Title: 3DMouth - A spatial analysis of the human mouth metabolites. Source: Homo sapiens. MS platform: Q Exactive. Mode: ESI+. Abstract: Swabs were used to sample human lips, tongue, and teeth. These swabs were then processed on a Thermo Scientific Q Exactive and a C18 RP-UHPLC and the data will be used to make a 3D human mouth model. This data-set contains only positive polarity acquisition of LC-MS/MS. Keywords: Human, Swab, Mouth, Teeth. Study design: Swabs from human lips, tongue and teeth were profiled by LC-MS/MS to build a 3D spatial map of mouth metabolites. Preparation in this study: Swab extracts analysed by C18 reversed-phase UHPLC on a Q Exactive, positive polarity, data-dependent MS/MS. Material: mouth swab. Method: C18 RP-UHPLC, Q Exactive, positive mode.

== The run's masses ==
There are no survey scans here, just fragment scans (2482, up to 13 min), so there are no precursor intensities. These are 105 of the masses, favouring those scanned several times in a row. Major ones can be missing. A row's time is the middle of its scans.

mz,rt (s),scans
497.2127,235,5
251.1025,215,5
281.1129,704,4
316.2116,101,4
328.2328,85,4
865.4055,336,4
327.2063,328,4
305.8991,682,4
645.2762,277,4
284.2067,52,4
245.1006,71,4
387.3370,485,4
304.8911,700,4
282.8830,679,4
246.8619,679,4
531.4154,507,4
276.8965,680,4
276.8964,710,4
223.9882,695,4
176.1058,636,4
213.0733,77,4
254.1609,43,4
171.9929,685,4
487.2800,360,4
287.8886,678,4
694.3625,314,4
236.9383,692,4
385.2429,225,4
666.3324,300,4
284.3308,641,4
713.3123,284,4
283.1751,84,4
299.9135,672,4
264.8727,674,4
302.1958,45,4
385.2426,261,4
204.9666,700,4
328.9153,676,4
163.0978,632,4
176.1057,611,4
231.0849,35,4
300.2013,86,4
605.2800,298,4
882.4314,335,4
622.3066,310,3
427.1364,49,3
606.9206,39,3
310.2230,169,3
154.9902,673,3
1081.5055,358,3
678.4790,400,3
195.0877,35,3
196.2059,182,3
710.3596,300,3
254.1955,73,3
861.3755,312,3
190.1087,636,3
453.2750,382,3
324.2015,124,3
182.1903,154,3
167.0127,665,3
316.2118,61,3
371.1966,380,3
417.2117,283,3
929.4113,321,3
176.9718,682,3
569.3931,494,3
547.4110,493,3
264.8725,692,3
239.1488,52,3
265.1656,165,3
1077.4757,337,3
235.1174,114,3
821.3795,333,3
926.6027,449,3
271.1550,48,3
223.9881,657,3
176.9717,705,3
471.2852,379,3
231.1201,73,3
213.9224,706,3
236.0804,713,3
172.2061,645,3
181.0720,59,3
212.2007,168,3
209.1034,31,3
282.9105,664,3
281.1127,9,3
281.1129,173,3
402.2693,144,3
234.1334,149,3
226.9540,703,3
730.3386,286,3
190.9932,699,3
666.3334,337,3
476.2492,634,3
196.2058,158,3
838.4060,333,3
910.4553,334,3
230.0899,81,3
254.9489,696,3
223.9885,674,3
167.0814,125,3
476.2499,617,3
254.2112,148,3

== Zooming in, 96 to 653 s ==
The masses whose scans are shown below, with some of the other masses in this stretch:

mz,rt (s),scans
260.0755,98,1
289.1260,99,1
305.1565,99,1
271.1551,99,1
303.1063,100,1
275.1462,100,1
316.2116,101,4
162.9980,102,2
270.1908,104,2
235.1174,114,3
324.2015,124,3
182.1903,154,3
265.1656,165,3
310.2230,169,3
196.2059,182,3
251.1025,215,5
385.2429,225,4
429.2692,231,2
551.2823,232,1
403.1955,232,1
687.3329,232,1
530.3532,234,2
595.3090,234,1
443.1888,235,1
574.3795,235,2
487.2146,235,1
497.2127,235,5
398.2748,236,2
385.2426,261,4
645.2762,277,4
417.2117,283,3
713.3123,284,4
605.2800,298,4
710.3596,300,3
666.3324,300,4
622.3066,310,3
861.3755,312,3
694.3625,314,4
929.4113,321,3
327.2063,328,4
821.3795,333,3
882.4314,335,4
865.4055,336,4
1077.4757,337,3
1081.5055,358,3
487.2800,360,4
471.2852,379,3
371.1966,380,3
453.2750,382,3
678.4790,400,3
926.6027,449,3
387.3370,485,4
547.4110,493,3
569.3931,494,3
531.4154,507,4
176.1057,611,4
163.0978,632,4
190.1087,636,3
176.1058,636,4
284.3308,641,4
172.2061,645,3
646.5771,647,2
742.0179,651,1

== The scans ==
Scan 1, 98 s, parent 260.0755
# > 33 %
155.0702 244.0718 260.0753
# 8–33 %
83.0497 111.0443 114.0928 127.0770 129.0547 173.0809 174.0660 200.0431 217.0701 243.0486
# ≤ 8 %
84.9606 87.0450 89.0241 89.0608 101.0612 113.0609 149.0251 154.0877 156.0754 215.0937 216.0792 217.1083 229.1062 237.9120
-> Likely formula C9H11N5O3 ([M+Na]+, ion C9H11N5NaO3+). A better scan would help confirm this. (p = 0.71).
Peaks: m/z 83.0497 C5H7O+ loss of C4H4N5NaO2 | m/z 87.0450 C4H7O2+ loss of C5H4N5NaO | m/z 101.0612 C5H9O2+ loss of C4H2N5NaO | m/z 111.0443 C6H7O2+ loss of C3H4N5NaO | m/z 129.0547 C6H9O3+ loss of C3H2N5Na | m/z 174.0660 C9H8N3O+ loss of H3N2NaO2 | m/z 200.0431 C8H7N3NaO2+ loss of CH4N2O | m/z 217.0701 C8H10N4NaO2+ loss of HNCO | m/z 243.0486 C9H8N4NaO3+ loss of NH3 | m/z 260.0753 C9H11N5NaO3+ precursor

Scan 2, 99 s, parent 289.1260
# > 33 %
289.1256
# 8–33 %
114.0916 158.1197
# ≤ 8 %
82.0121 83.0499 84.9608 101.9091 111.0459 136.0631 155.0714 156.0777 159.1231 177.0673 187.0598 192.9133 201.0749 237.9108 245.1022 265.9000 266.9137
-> Ion formula C11H22NaO7+; adduct and structure open. Another ion of the same compound would help confirm this.

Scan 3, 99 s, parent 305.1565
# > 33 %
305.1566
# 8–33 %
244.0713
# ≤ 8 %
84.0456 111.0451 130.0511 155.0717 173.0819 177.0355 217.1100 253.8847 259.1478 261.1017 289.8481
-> Tentative composition C12H26NaO7+. A better scan would help confirm this.

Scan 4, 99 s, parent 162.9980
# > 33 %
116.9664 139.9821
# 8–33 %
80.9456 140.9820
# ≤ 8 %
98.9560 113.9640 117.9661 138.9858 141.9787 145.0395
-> Likely inorganic or metal-containing ion. (p = 0.80)

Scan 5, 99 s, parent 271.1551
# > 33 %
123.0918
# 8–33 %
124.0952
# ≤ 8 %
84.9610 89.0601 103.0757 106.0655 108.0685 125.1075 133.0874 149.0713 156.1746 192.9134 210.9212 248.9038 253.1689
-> Likely formula C15H18N4O ([M+H]+, ion C15H19N4O+). (p = 0.85).
Peaks: m/z 106.0655 C7H8N+ loss of C8H11N3O | m/z 123.0918 C7H11N2+ loss of C8H8N2O | m/z 125.1075 C7H13N2+ loss of C8H6N2O | m/z 149.0713 C8H9N2O+ loss of C7H10N2
Possible structures for C15H18N4O [M+H]+ (probability): 1,3-bis(5-amino-2-methylphenyl)urea, Cc1ccc(N)cc1NC(=O)Nc1cc(N)ccc1C 0.32 | 1,3-bis(3-amino-4-methylphenyl)urea, Cc1ccc(NC(=O)Nc2ccc(C)c(N)c2)cc1N 0.12 | not listed 0.56

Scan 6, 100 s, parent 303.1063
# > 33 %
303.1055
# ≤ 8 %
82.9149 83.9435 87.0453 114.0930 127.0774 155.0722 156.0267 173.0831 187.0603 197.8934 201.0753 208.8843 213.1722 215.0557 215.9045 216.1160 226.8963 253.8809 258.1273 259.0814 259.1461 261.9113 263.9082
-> Tentative composition C11H20NaO8+. A better scan would help confirm this.

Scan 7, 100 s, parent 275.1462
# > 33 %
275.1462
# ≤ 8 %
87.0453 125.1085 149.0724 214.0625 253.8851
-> Ion formula C11H24NaO6+; adduct and structure open. Another ion of the same compound would help confirm this.

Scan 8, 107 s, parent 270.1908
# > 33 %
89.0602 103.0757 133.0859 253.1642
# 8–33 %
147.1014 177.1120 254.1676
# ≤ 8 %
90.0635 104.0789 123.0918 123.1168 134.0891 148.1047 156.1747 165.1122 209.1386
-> Best structure, with high confidence: 2,5,8,11,14-Pentaoxahexadecan-16-ol, COCCOCCOCCOCCOCCO (C11H24O6, [M+NH4]+). (p = 0.95). Likely class: Organooxygen compounds.
Peaks: m/z 89.0602 C4H9O2+ | m/z 103.0757 C5H11O2+ (*CCOCCOC) | m/z 147.1014 C7H15O3+ (*CCOCCOCCOC) | m/z 177.1120 C8H17O4+ | m/z 253.1642 C11H25O6+ loss of NH3
Possible structures for C11H24O6 [M+NH4]+ (probability): 2,5,8,11,14-Pentaoxahexadecan-16-ol, COCCOCCOCCOCCOCCO 0.95 | not listed 0.05

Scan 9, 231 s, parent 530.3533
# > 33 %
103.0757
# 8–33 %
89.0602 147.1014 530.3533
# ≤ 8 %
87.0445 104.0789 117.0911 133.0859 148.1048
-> Tentatively C=CCOCCOCCOCCOCCOCCOCCOCCOCCOCCOCCOC (C24H48O11, [M+NH4]+). (p = 0.55). Likely class: Organooxygen compounds.
Peaks: m/z 87.0445 C4H7O2+ | m/z 89.0602 C4H9O2+ | m/z 103.0757 C5H11O2+ | m/z 117.0911 C6H13O2+ | m/z 147.1014 C7H15O3+ | m/z 530.3533 C24H52NO11+ precursor
Possible structures for C24H48O11 [M+NH4]+ (probability): C=CCOCCOCCOCCOCCOCCOCCOCCOCCOCCOCCOC 0.55 | C=COCCCOCCOCCOCCOCCOCCOCCOCCOCCOCCOC 0.03 | not listed 0.42

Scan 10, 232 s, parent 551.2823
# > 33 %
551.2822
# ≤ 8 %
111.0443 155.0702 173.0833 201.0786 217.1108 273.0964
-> Comes out with scan 9, and the two masses fit one molecule, C24H48O11, as [M+NH4]+ there and [M+K]+ here. So this ion is probably C24H48KO11+.
Peaks: m/z 111.0443 C6H7O2+ | m/z 273.0964 C12H17O7+ | m/z 551.2822 C24H48KO11+ precursor

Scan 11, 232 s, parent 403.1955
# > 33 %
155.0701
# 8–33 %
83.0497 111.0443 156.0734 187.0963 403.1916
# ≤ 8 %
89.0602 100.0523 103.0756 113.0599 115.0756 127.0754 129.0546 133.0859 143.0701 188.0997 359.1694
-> Tentative composition C19H31O9+. Another ion of the same compound would help confirm this. (p = 0.80).
Peaks: m/z 83.0497 C5H7O+ | m/z 89.0602 C4H9O2+ | m/z 111.0443 C6H7O2+ | m/z 127.0754 C7H11O2+ | m/z 129.0546 C6H9O3+ | m/z 187.0963 C9H15O4+

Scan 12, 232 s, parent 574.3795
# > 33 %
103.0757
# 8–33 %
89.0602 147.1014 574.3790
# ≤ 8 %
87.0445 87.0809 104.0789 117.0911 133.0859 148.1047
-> Tentatively C=CCOCCOCCOCCOCCOCCOCCOCCOCCOCCOCCOCCOC (C26H52O12, [M+NH4]+). (p = 0.50).
Peaks: m/z 87.0445 C4H7O2+ | m/z 89.0602 C4H9O2+ | m/z 103.0757 C5H11O2+ | m/z 117.0911 C6H13O2+ | m/z 147.1014 C7H15O3+ | m/z 574.3790 C26H56NO12+ precursor
Possible structures for C26H52O12 [M+NH4]+ (probability): C=CCOCCOCCOCCOCCOCCOCCOCCOCCOCCOCCOCCOC 0.50 | COCCOCCOCCOCCOCCOCCOCCOCCOCCOCCOC1CCCCO1 0.06 | COCCOCCOCCOCCOCCOCCOCCOCCOCCOCCC(=O)OC(C)(C)C 0.05 | not listed 0.39

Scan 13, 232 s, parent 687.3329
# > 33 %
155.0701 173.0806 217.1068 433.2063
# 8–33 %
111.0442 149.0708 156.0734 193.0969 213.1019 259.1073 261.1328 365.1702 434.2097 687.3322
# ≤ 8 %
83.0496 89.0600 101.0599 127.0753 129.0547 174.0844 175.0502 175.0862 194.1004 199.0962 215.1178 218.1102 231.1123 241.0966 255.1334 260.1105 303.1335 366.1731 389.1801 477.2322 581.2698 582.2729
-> Tentative composition C32H51N2O14+. (p = 0.85).
Peaks: m/z 83.0496 C5H7O+ | m/z 111.0442 C6H7O2+ | m/z 129.0547 C6H9O3+ | m/z 149.0708 C8H9N2O+ | m/z 175.0502 C9H7N2O2+ | m/z 193.0969 C10H13N2O2+ | m/z 213.1019 C13H13N2O+ | m/z 215.1178 C13H15N2O+ | m/z 217.1068 C10H17O5+ | m/z 231.1123 C13H15N2O2+ | m/z 255.1334 C12H19N2O4+ | m/z 259.1073 C14H15N2O3+ | m/z 261.1328 C12H21O6+ | m/z 303.1335 C16H19N2O4+ | m/z 365.1702 C18H25N2O6+ | m/z 581.2698 C28H41N2O11+ loss of C4H10O3 | m/z 687.3322 C32H51N2O14+ precursor

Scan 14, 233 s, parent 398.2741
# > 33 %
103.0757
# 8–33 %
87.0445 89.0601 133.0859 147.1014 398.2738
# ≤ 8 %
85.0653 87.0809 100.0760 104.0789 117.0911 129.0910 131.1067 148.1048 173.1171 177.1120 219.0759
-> Tentatively C=CCOCCOCCOCCOCCOCCOCCOCCOC (C18H36O8, [M+NH4]+). (p = 0.68).
Peaks: m/z 85.0653 C5H9O+ | m/z 87.0445 C4H7O2+ | m/z 89.0601 C4H9O2+ | m/z 103.0757 C5H11O2+ | m/z 117.0911 C6H13O2+ | m/z 129.0910 C7H13O2+ | m/z 147.1014 C7H15O3+ | m/z 398.2738 C18H40NO8+ precursor
Possible structures for C18H36O8 [M+NH4]+ (probability): C=CCOCCOCCOCCOCCOCCOCCOCCOC 0.68 | not listed 0.32

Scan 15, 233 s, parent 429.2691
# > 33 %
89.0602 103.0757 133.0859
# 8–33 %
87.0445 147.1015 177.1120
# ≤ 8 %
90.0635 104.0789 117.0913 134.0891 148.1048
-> Likely nonaethylene glycol monomethyl ether, COCCOCCOCCOCCOCCOCCOCCOCCOCCO (C19H40O10, [M+H]+). (p = 0.76). Likely class: Organooxygen compounds.
Peaks: m/z 87.0445 C4H7O2+ | m/z 89.0602 C4H9O2+ | m/z 103.0757 C5H11O2+ (*CCOCCOC) | m/z 147.1015 C7H15O3+ (*CCOCCOCCOC) | m/z 177.1120 C8H17O4+
Possible structures for C19H40O10 [M+H]+ (probability): nonaethylene glycol monomethyl ether, COCCOCCOCCOCCOCCOCCOCCOCCOCCO 0.76 | not listed 0.24

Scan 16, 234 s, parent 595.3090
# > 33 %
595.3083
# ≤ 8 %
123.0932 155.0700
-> Elutes with scan 12, and the two masses fit one molecule, C26H52O12, as [M+NH4]+ there and [M+K]+ here. That would make the ion C26H52KO12+.

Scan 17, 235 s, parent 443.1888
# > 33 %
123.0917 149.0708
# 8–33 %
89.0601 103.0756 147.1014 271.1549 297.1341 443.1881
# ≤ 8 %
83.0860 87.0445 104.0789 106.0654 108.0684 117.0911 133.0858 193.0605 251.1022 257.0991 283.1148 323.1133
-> Ion formula C19H32NaO10+; adduct and structure open. Another ion of the same compound would help confirm this. Much of the strong signal is not assigned to this ion.

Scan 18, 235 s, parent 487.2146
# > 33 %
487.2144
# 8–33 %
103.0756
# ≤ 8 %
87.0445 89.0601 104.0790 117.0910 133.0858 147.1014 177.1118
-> Likely formula C21H36O11 ([M+Na]+, ion C21H36NaO11+). Another ion of the same compound would help confirm this. (p = 0.89).
Peaks: m/z 87.0445 C4H7O2+ | m/z 89.0601 C4H9O2+ | m/z 103.0756 C5H11O2+ | m/z 117.0910 C6H13O2+ | m/z 147.1014 C7H15O3+ | m/z 177.1118 C8H17O4+ | m/z 487.2144 C21H36NaO11+ precursor

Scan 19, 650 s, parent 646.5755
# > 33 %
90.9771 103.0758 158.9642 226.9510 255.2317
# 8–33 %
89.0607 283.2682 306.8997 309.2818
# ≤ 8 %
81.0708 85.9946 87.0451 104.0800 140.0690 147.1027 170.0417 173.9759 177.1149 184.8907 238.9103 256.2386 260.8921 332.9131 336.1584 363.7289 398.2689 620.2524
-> Likely inorganic or metal-containing ion. A better scan would help confirm this. (p = 0.78)

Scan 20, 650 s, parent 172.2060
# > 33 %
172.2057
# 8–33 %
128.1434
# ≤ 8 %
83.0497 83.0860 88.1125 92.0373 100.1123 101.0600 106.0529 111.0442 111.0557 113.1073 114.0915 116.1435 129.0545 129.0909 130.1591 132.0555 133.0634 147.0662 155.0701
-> Likely formula C11H25N ([M+H]+, ion C11H26N+). (p = 0.84).
Peaks: m/z 83.0860 C6H11+ | m/z 88.1125 C5H14N+ loss of C6H12 | m/z 100.1123 C6H14N+ loss of C5H12 | m/z 116.1435 C7H18N+ loss of C4H8 | m/z 128.1434 C8H18N+ loss of C3H8 | m/z 130.1591 C8H20N+ loss of C3H6 | m/z 172.2057 C11H26N+ precursor

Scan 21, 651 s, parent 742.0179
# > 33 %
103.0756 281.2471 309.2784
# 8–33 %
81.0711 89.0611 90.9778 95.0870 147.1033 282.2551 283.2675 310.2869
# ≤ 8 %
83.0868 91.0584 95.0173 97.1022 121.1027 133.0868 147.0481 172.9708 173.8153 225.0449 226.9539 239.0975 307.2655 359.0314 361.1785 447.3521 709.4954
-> Fragments with one fitting formula: 95.0870 C7H11+, 89.0611 C4H9O2+, 83.0868 C6H11+, 81.0711 C6H9+.

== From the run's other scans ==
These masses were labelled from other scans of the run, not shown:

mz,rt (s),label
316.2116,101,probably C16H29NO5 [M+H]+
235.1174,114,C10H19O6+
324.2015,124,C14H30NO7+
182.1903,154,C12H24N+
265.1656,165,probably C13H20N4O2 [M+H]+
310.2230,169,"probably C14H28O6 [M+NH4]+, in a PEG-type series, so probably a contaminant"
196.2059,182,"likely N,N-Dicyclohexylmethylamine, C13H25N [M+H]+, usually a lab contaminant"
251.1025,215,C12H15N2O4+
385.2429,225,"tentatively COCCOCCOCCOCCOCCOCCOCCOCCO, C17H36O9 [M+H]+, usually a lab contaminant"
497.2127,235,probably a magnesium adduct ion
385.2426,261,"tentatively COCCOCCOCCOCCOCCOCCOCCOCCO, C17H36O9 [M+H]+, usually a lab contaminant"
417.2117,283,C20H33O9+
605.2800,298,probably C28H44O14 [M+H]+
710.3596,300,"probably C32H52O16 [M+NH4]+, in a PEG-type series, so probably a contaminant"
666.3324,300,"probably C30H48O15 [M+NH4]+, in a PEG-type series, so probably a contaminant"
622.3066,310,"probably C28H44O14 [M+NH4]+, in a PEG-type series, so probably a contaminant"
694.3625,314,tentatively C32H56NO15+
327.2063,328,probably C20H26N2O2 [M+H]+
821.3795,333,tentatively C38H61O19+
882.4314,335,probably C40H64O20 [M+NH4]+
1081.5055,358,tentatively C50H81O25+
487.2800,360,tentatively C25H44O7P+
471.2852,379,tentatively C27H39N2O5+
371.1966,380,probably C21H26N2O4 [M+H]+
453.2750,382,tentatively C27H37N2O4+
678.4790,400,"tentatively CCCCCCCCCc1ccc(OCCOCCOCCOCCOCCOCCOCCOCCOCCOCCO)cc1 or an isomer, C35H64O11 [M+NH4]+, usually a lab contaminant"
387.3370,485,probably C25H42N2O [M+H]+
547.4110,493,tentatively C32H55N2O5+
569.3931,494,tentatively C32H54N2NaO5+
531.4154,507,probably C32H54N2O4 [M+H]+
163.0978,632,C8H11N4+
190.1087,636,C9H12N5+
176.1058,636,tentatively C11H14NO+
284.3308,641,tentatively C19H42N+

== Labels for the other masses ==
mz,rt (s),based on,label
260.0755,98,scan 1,probably C9H11N5O3 [M+Na]+
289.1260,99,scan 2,probably C11H22NaO7+
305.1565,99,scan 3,tentatively C12H26NaO7+
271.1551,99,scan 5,probably C15H18N4O [M+H]+
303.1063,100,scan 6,tentatively C11H20NaO8+
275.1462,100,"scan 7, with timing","probably [M+Na]+ of the molecule that gives 270.1908 (2,5,8,11,14-Pentaoxahexadecan-16-ol), usually a lab contaminant"
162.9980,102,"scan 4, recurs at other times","probably an inorganic or metal-containing ion (perhaps background, or a peak's tail)"
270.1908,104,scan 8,"2,5,8,11,14-Pentaoxahexadecan-16-ol, C11H24O6 [M+NH4]+, usually a lab contaminant"
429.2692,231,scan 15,"likely nonaethylene glycol monomethyl ether, C19H40O10 [M+H]+, usually a lab contaminant"
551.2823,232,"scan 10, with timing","probably [M+K]+ of the molecule that gives 530.3532 (tentatively C=CCOCCOCCOCCOCCOCCOCCOCCOCCOCCOCCOC), usually a lab contaminant"
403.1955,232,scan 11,tentatively C19H31O9+
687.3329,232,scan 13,tentatively C32H51N2O14+
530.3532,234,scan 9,"tentatively C=CCOCCOCCOCCOCCOCCOCCOCCOCCOCCOCCOC, C24H48O11 [M+NH4]+, usually a lab contaminant"
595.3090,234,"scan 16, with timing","probably [M+K]+ of the molecule that gives 574.3795 (tentatively C=CCOCCOCCOCCOCCOCCOCCOCCOCCOCCOCCOCCOC), usually a lab contaminant"
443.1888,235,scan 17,probably C19H32NaO10+ (the spectrum may be mixed)
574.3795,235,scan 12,"tentatively C=CCOCCOCCOCCOCCOCCOCCOCCOCCOCCOCCOCCOC, C26H52O12 [M+NH4]+, usually a lab contaminant"
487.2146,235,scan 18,probably C21H36O11 [M+Na]+
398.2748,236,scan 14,"tentatively C=CCOCCOCCOCCOCCOCCOCCOCCOC, C18H36O8 [M+NH4]+, usually a lab contaminant"
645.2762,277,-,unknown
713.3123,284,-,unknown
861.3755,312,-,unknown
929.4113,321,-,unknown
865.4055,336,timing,probably [M+H]+ of the molecule that gives 882.4314 (C40H64O20)
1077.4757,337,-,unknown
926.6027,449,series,"probably an ethoxylated polymer, in a series 44.026 Da apart in neutral mass"
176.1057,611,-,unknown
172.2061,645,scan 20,probably C11H25N [M+H]+
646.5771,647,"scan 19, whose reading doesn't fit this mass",unknown
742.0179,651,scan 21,unknown

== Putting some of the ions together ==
- At 104 s, 2 masses probably come from one molecule, 2,5,8,11,14-Pentaoxahexadecan-16-ol (C11H24O6), usually a lab contaminant: 270.1908 [M+NH4]+ and 275.1462 [M+Na]+.
- At 234 s, 2 masses probably come from one molecule, tentatively C=CCOCCOCCOCCOCCOCCOCCOCCOCCOCCOCCOC (C24H48O11), usually a lab contaminant: 530.3532 [M+NH4]+ and 551.2823 [M+K]+.
- At 235 s, 2 masses probably come from one molecule, tentatively C=CCOCCOCCOCCOCCOCCOCCOCCOCCOCCOCCOCCOC (C26H52O12), usually a lab contaminant: 574.3795 [M+NH4]+ and 595.3090 [M+K]+.
- At 335 s, 2 masses probably come from one molecule, C40H64O20: 882.4314 [M+NH4]+ and 865.4055 [M+H]+.